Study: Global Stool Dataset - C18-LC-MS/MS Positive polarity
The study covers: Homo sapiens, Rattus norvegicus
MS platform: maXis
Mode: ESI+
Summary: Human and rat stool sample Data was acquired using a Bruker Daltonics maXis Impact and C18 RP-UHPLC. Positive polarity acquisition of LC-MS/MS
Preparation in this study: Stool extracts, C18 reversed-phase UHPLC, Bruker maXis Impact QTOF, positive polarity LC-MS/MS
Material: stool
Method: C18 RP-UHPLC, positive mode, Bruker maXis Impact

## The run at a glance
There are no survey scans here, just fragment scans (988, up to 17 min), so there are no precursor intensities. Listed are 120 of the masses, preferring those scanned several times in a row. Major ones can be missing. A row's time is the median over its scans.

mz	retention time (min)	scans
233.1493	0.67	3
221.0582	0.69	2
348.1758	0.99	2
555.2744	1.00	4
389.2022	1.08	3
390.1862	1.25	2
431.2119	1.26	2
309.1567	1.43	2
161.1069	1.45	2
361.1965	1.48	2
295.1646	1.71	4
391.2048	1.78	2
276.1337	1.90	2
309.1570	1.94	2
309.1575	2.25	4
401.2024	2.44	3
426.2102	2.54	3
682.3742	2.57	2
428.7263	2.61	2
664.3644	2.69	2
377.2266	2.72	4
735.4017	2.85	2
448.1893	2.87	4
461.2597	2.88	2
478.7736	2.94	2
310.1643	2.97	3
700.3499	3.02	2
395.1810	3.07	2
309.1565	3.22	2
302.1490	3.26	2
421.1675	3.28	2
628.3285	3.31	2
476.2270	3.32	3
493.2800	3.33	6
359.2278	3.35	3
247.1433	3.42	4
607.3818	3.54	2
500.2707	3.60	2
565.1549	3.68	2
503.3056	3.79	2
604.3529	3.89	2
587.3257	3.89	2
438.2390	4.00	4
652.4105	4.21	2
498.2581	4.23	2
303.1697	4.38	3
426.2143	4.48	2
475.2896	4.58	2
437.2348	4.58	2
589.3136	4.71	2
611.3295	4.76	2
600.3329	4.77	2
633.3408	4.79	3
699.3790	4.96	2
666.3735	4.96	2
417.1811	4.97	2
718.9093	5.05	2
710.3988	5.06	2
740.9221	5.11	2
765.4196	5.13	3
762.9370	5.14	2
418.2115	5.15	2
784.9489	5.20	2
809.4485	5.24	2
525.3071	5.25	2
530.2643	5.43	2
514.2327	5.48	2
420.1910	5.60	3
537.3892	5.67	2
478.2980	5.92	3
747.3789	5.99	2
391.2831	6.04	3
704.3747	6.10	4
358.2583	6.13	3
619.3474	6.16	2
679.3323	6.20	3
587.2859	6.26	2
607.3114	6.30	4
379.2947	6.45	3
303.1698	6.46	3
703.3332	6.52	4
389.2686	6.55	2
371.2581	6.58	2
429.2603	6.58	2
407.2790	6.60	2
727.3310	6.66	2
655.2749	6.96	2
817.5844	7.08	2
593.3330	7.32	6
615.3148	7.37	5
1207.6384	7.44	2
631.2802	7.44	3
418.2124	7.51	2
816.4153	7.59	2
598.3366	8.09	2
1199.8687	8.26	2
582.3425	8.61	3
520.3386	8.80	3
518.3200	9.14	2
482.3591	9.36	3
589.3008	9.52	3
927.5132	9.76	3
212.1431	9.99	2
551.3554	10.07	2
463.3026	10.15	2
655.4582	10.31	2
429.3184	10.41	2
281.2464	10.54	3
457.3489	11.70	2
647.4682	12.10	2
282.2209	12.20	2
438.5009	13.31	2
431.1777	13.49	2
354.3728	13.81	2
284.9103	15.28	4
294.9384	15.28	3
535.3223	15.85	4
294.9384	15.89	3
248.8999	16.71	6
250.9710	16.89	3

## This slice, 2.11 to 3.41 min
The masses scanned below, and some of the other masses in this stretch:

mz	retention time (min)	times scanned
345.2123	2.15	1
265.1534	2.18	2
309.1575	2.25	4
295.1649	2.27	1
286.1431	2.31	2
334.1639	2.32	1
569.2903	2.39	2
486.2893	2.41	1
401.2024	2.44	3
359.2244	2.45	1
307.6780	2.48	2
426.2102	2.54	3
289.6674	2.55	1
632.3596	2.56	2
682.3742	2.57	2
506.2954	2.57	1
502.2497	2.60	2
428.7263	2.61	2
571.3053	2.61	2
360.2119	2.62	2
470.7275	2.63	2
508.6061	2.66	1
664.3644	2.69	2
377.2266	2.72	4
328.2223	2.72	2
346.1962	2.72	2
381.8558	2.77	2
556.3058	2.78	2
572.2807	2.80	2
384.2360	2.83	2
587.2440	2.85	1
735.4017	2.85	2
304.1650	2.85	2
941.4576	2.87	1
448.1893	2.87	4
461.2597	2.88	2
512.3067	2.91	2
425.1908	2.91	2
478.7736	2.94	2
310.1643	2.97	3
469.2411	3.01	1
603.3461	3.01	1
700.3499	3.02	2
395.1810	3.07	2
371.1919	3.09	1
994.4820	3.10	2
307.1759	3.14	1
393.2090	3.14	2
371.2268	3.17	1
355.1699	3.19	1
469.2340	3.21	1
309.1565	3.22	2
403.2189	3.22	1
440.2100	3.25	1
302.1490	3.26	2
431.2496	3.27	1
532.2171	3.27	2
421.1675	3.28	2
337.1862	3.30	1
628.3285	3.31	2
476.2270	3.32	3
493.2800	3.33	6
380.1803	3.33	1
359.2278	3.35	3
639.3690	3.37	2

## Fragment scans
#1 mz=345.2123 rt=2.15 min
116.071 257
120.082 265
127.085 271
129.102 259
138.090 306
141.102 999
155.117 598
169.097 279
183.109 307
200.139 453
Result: Likely formula C15H28N4O5 ([M+H]+, ion C15H29N4O5+). A better scan would help confirm this. Confidence 0.74.
Peak formulas, by exact mass: 200.139: C9H18N3O2+ | 183.109: C4H15N4O4+ | 169.097: C8H13N2O2+ | 155.117: C8H15N2O+ | 141.102: C7H13N2O+ | 138.090: C8H12NO+ | 129.102: C6H13N2O+ | 127.085: C6H11N2O+ | 116.071: C5H10NO2+

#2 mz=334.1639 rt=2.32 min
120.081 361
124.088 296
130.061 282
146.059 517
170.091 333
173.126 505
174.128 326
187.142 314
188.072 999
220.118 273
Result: Fragments with one fitting formula: 120.081 C8H10N+. Often a marker: 120.081 (phenylalanine immonium); isomers are possible. No formula scored well. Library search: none.

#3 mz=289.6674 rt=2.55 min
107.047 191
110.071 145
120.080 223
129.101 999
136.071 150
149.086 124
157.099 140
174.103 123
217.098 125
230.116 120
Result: No formula scored well. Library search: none.

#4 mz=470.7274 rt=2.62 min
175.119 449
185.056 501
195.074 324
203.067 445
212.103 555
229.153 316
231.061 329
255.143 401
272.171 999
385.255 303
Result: No formula scored well. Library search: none.

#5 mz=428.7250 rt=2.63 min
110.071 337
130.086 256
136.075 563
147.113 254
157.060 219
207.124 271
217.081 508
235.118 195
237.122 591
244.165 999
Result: No formula scored well. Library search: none.

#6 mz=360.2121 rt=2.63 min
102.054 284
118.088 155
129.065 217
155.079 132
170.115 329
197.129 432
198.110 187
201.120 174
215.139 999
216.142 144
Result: Ion formula C16H30N3O6+; adduct and structure open. Confidence 0.96.
Peak formulas, by exact mass: 215.139: C10H19N2O3+ | 197.129: C10H17N2O2+ | 129.065: C5H9N2O2+ | 102.054: C4H8NO2+
Structure candidates for C16H29N3O6 [M+H]+, most likely first: Leu-Glu-Val, CC(C)CC(N)C(=O)NC(CCC(=O)O)C(=O)NC(C(=O)O)C(C)C, p=6% | Glu-Ile-Val, CCC(C)C(NC(=O)C(N)CCC(=O)O)C(=O)NC(C(=O)O)C(C)C, p=4% | other, p=90%

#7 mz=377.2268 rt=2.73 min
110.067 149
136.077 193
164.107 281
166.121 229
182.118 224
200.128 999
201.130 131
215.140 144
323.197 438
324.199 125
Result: Likely formula C17H32N2O7 ([M+H]+, ion C17H33N2O7+). A better scan would help confirm this. Confidence 0.71.
Peak formulas, by exact mass: 323.197: C17H27N2O4+ (loss of 3 H2O) | 200.128: C10H18NO3+ | 182.118: C10H16NO2+ | 166.121: C10H16NO+

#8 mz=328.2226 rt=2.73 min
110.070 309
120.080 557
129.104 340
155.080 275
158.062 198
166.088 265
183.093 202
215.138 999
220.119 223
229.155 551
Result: Ion formula probably C16H30N3O4+.

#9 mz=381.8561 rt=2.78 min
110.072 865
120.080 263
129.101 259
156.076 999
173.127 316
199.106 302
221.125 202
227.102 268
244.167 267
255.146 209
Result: Fragments with one fitting formula: 120.080 C8H10N+. Often a marker: 120.080 (phenylalanine immonium); isomers are possible. No formula scored well. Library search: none.

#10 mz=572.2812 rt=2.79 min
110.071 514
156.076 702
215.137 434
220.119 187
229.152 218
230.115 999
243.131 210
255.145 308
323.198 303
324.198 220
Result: Fragments with one fitting formula: 156.076 C6H10N3O2+. No formula scored well. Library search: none.

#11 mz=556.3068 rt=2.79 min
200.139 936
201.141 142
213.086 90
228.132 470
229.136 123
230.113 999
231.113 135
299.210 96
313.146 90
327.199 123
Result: Likely formula C24H41N7O8 ([M+H]+, ion C24H42N7O8+). A better scan would help confirm this. Confidence 0.89.
Peak formulas, by exact mass: 313.146: C8H21N6O7+ | 299.210: C19H27N2O+ | 228.132: C10H18N3O3+ | 200.139: C9H18N3O2+
Structure candidates for C24H41N7O8 [M+H]+, most likely first: CCC(C)C(NC(=O)C(N)CC(N)=O)C(=O)NC(C(=O)N1CCCC1C(=O)NC(CC(N)=O)C(=O)O)C(C)C (in silico), p=11% | CC(C)CC(NC(=O)C(N)CC(N)=O)C(=O)NC(C(=O)N1CCCC1C(=O)NC(CC(N)=O)C(=O)O)C(C)C (in silico), p=4% | CC(NC(=O)CN)C(=O)NC(C(=O)NC(C(=O)N1CCCC1C(=O)NC(CC(N)=O)C(=O)O)C(C)C)C(C)C, p=3% | other, p=82%

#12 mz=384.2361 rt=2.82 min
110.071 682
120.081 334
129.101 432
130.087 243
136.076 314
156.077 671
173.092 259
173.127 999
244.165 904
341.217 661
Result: Fragments with one fitting formula: 136.076 C8H10NO+, 130.087 C6H12NO2+, 120.081 C8H10N+. Often a marker: 136.076 (tyrosine immonium), 120.081 (phenylalanine immonium); isomers are possible. No formula scored well. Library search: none.

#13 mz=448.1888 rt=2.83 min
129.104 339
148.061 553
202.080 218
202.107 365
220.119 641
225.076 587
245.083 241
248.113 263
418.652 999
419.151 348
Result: No formula scored well. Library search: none.

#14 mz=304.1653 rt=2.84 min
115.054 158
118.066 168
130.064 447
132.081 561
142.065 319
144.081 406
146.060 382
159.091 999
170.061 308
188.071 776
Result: Tentatively Val-trp, CC(C)C(N)C(=O)NC(Cc1c[nH]c2ccccc12)C(=O)O or a related isomer (C16H21N3O3, [M+H]+). Confidence 0.58.
Peak formulas, by exact mass: 159.091: C10H11N2+ | 146.060: C9H8NO+ | 144.081: C10H10N+ | 142.065: C10H8N+ | 132.081: C9H10N+ | 130.064: C9H8N+ | 115.054: C9H7+

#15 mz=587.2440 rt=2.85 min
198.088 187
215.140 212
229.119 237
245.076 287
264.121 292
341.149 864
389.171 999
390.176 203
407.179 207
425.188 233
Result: Neutral losses: C6H12O6 to 407.179. No formula scored well. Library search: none.

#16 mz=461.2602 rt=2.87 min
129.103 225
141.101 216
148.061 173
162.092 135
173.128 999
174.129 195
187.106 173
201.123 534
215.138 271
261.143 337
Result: Ion formula probably C20H37N4O8+. Confidence 0.52.
Peak formulas, by exact mass: 261.143: C11H21N2O5+ | 215.138: C10H19N2O3+ | 201.123: C9H17N2O3+ | 187.106: C8H15N2O3+ | 173.128: C8H17N2O2+ | 162.092: C10H12NO+ | 141.101: C7H13N2O+

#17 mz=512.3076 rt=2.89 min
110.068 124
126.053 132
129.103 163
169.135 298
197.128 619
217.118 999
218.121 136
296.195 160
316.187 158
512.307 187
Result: Likely formula C24H41N5O7 ([M+H]+, ion C24H42N5O7+). A better scan would help confirm this. Confidence 0.92.
Peak formulas, by exact mass: 512.307: precursor | 316.187: C14H26N3O5+ | 296.195: C15H26N3O3+ | 217.118: C9H17N2O4+ | 197.128: C10H17N2O2+ | 126.053: C4H6N4O+•

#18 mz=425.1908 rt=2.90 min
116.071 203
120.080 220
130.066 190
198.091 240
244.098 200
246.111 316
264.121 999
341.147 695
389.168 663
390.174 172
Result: Ion formula probably C20H29N2O8+. Confidence 0.68.
Peak formulas, by exact mass: 389.168: C20H25N2O6+ (loss of 2 H2O) | 341.147: C19H21N2O4+ | 264.121: C14H18NO4+ | 246.111: C14H16NO3+ | 244.098: C17H12N2+• | 198.091: C13H12NO+ | 130.066: C9H8N+ | 120.080: C8H10N+ | 116.071: C5H10NO2+
Structure candidates for C20H28N2O8 [M+H]+, most likely first: O=C(CNC(Cc1ccccc1)C(=O)N1CCCC1C(=O)O)C(O)C(O)C(O)CO (in silico), p=17% | other, p=83%

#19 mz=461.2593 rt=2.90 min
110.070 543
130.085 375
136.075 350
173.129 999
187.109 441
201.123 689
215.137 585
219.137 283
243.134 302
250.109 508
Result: Fragments with one fitting formula: 136.075 C8H10NO+. Often a marker: 136.075 (tyrosine immonium); isomers are possible. No formula scored well. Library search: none.

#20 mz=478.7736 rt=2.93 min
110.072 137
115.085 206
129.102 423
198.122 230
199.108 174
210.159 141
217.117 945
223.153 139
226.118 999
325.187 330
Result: Fragments with one fitting formula: 129.102 C6H13N2O+. No formula scored well. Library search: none.

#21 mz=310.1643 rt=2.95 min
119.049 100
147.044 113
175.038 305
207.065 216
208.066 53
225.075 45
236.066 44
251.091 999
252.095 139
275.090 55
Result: Level 2: Sinapine | C16H24NO5 | [M]+ | c1c(C=CC(=O)OCC[N+](C)(C)C)cc(OC)c(O)c1OC.
Peak formulas, by exact mass: 251.091: C13H15O5+ from *CCOC(=O)C=Cc1cc(OC)c(O)c(OC)c1 | 207.065: C11H11O4+ from *C(=O)C=Cc1cc(OC)c(O)c(OC)c1 | 147.044: C9H7O2+ coumaroyl acylium | 119.049: C8H7O+

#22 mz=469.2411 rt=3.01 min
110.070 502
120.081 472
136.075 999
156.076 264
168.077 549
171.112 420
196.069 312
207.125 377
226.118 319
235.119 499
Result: Fragments with one fitting formula: 156.076 C6H10N3O2+, 136.075 C8H10NO+, 110.070 C5H8N3+. Often a marker: 136.075 (tyrosine immonium), 110.070 (histidine immonium); isomers are possible. No formula scored well. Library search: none.

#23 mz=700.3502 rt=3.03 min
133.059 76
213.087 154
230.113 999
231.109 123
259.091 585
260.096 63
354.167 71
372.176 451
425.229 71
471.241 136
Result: Tentatively CCC(C)C(NC(=O)C(CCC(=O)O)NC(=O)C(N)CCC(=O)O)C(=O)NC(C(=O)N1CCCC1C(=O)NC(CC(N)=O)C(=O)O)C(C)C or a related isomer (C30H49N7O12, [M+H]+). Confidence 0.52.
Peak formulas, by exact mass: 259.091: C10H15N2O6+
Structure candidates for C30H49N7O12 [M+H]+, most likely first: CCC(C)C(NC(=O)C(CCC(=O)O)NC(=O)C(N)CCC(=O)O)C(=O)NC(C(=O)N1CCCC1C(=O)NC(CC(N)=O)C(=O)O)C(C)C, p=33% | other, p=67%

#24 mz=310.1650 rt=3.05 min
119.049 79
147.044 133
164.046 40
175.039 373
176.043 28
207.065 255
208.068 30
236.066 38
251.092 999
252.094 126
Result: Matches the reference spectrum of Sinapine. Formula C16H24NO5, ion [M]+, structure COc1cc(C=CC(=O)OCC[N+](C)(C)C)cc(OC)c1O.
Peak formulas, by exact mass: 251.092: C13H15O5+ from *CCOC(=O)C=Cc1cc(OC)c(O)c(OC)c1 | 207.065: C11H11O4+ from *C(=O)C=Cc1cc(OC)c(O)c(OC)c1 | 147.044: C9H7O2+ coumaroyl acylium | 119.049: C8H7O+

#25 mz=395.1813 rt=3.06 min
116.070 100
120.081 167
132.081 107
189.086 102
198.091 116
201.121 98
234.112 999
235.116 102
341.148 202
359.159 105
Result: Likely formula C19H26N2O7 ([M+H]+, ion C19H27N2O7+). Confidence 0.92.
Peak formulas, by exact mass: 359.159: C19H23N2O5+ (loss of 2 H2O) | 341.148: C19H21N2O4+ (loss of 3 H2O) | 234.112: C13H16NO3+ | 198.091: C13H12NO+ | 189.086: C7H13N2O4+ | 132.081: C9H10N+ | 120.081: C8H10N+ | 116.070: C5H10NO2+

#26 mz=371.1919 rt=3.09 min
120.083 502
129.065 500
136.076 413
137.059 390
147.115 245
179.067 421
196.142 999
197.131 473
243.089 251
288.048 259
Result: Fragments with one fitting formula: 129.065 C5H9N2O2+. No formula scored well. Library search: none.

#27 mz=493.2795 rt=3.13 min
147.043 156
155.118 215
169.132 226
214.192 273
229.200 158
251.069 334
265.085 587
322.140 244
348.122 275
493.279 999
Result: Likely formula C28H36N4O4 ([M+H]+, ion C28H37N4O4+). A better scan would help confirm this. Confidence 0.82.
Peak formulas, by exact mass: 493.279: precursor | 348.122: C21H18NO4+ | 322.140: C18H18N4O2+• | 265.085: C17H13O3+ | 251.069: C16H11O3+ | 229.200: C11H25N4O+ | 169.132: C9H17N2O+ | 155.118: C8H15N2O+ | 147.043: C9H7O2+
Structure candidates for C28H36N4O4 [M+H]+, most likely first: O=C1C2c3cc(ccc3OC2c2ccc(O)cc2)C2CC(O)=NCCCN1CCCCNCCCN2, p=28% | O=C1CC2NCCCNCCCCN(CCCN1)C(=O)C=Cc1ccc(O)c(c1)Oc1ccc2cc1, p=10% | O=C1CC2NCCCNCCCCN(CCCN1)C(=O)C1c3c(cccc32)OC1c1ccc(O)cc1, p=9% | O=C1CC2NCCCCNCCCN(CCCN1)C(=O)C1c3cc2ccc3OC1c1ccc(O)cc1, p=5% | other, p=48%

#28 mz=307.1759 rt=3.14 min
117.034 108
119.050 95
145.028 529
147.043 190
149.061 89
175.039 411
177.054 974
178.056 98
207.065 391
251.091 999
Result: Ion formula C15H23N4O3+; adduct and structure open. Confidence 0.93.
Peak formulas, by exact mass: 177.054: C10H9O3+ | 175.039: C10H7O3+ | 147.043: C9H7O2+ | 145.028: C9H5O2+ | 117.034: C8H5O+

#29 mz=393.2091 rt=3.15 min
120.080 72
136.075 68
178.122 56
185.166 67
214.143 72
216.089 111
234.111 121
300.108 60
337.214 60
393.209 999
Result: Fragments with one fitting formula: 120.080 C8H10N+. Often a marker: 120.080 (phenylalanine immonium); isomers are possible. No formula scored well. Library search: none.

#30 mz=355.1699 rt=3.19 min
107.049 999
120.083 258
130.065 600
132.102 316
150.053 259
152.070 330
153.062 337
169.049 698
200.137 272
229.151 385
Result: Fragments with one fitting formula: 152.070 C8H10NO2+, 132.102 C6H14NO2+, 130.065 C9H8N+. Often a marker: 130.065 (indole methylene); isomers are possible. No formula scored well. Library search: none.

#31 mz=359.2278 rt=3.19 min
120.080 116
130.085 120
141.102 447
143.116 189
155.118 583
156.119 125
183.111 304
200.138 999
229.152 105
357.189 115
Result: Tentatively Asn-Ile-Leu, CCC(C)C(NC(=O)C(N)CC(N)=O)C(=O)NC(CC(C)C)C(=O)O or a related isomer (C16H30N4O5, [M+H]+). A better scan would help confirm this. Confidence 0.50.
Peak formulas, by exact mass: 200.138: C9H18N3O2+ | 183.111: C9H15N2O2+ | 155.118: C8H15N2O+ | 143.116: C7H15N2O+ | 141.102: C7H13N2O+ | 130.085: C6H12NO2+ | 120.080: C8H10N+

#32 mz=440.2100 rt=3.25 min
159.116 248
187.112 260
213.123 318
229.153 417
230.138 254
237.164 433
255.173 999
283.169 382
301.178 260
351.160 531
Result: Fragments with one fitting formula: 159.116 C12H15+. No formula scored well. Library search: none.

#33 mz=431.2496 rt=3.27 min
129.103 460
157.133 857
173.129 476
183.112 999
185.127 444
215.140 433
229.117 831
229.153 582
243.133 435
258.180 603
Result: Ion formula probably C19H35N4O7+. Confidence 0.61.
Peak formulas, by exact mass: 258.180: C12H24N3O3+ | 243.133: C11H19N2O4+ | 229.153: C11H21N2O3+ | 229.117: C10H17N2O4+ | 215.140: C13H17N3+• | 185.127: C9H17N2O2+ | 183.112: C9H15N2O2+ | 157.133: C8H17N2O+

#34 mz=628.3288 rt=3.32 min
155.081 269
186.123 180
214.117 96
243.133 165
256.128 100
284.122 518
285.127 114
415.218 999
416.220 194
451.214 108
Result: Likely formula C27H45N7O10 ([M+H]+, ion C27H46N7O10+). Confidence 0.97.
Peak formulas, by exact mass: 451.214: C16H31N6O9+ | 415.218: C18H31N4O7+ | 284.122: C12H18N3O5+ | 256.128: C11H18N3O4+ | 214.117: C9H16N3O3+ | 186.123: C8H16N3O2+ | 155.081: C7H11N2O2+
Structure candidates for C27H45N7O10 [M+H]+, most likely first: CCC(C)C(NC(=O)C(CCC(=O)O)NC(=O)CNC(=O)C1CCCN1C(=O)C(NC(=O)C(N)CC(N)=O)C(C)C)C(=O)O (in silico), p=8% | CC(C)CC(NC(=O)C(CCC(=O)O)NC(=O)CNC(=O)C1CCCN1C(=O)C(NC(=O)C(N)CC(N)=O)C(C)C)C(=O)O (in silico), p=3% | other, p=89%

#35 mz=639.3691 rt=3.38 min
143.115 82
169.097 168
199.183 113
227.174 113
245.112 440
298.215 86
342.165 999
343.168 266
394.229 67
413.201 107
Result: Likely formula C30H50N6O9 ([M+H]+, ion C30H51N6O9+). Confidence 0.92.
Peak formulas, by exact mass: 413.201: C18H29N4O7+ | 394.229: C15H32N5O7+ | 342.165: C15H24N3O6+ | 298.215: C20H28NO+ | 245.112: C10H17N2O5+ | 227.174: C12H23N2O2+ | 169.097: C8H13N2O2+

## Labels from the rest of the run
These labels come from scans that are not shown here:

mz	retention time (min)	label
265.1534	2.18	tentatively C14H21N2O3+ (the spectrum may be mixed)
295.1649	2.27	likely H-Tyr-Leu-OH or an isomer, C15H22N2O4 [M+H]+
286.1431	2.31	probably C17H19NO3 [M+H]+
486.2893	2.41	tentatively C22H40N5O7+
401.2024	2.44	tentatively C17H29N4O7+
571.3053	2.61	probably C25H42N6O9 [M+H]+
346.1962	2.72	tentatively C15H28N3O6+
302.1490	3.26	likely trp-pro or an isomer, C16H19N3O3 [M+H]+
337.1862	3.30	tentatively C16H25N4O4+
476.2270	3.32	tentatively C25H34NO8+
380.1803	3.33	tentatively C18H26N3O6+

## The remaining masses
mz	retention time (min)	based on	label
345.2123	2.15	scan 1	probably C15H28N4O5 [M+H]+
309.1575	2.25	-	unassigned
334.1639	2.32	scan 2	unassigned
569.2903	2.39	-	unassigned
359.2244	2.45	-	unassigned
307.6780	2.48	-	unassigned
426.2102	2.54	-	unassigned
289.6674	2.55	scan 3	unassigned
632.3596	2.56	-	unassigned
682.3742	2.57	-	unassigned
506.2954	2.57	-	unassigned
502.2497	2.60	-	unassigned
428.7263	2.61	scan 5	unassigned
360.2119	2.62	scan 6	C16H30N3O6+
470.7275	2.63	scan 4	unassigned
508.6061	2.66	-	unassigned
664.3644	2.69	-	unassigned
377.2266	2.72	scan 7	probably C17H32N2O7 [M+H]+
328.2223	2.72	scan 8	tentatively C16H30N3O4+
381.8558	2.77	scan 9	unassigned
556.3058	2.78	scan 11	probably C24H41N7O8 [M+H]+
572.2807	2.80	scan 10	unassigned
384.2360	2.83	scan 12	unassigned
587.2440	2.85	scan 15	unassigned
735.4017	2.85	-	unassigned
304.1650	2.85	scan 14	tentatively Val-trp or an isomer, C16H21N3O3 [M+H]+
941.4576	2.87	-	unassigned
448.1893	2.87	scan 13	unassigned
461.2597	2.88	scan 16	tentatively C20H37N4O8+
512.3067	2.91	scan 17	probably C24H41N5O7 [M+H]+
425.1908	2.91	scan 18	tentatively C20H29N2O8+
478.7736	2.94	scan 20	unassigned
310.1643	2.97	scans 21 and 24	putatively Sinapine, C16H24NO5 [M]+
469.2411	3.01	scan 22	unassigned
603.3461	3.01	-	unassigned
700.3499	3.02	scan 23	tentatively CCC(C)C(NC(=O)C(CCC(=O)O)NC(=O)C(N)CCC(=O)O)C(=O)NC(C(=O)N1CCCC1C(=O)NC(CC(N)=O)C(=O)O)C(C)C or an isomer, C30H49N7O12 [M+H]+
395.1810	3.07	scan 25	probably C19H26N2O7 [M+H]+
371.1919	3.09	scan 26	unassigned
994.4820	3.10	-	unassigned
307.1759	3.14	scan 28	C15H23N4O3+
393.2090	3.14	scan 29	unassigned
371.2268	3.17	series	likely an ethoxylated polymer, one of a series 44.026 Da apart in neutral mass
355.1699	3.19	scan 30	unassigned
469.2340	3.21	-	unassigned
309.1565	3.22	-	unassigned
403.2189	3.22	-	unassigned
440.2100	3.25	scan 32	unassigned
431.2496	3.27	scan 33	tentatively C19H35N4O7+
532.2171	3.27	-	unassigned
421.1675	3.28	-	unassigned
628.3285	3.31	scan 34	probably C27H45N7O10 [M+H]+
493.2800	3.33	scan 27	probably C28H36N4O4 [M+H]+
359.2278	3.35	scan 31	tentatively Asn-Ile-Leu or an isomer, C16H30N4O5 [M+H]+
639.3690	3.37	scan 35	probably C30H50N6O9 [M+H]+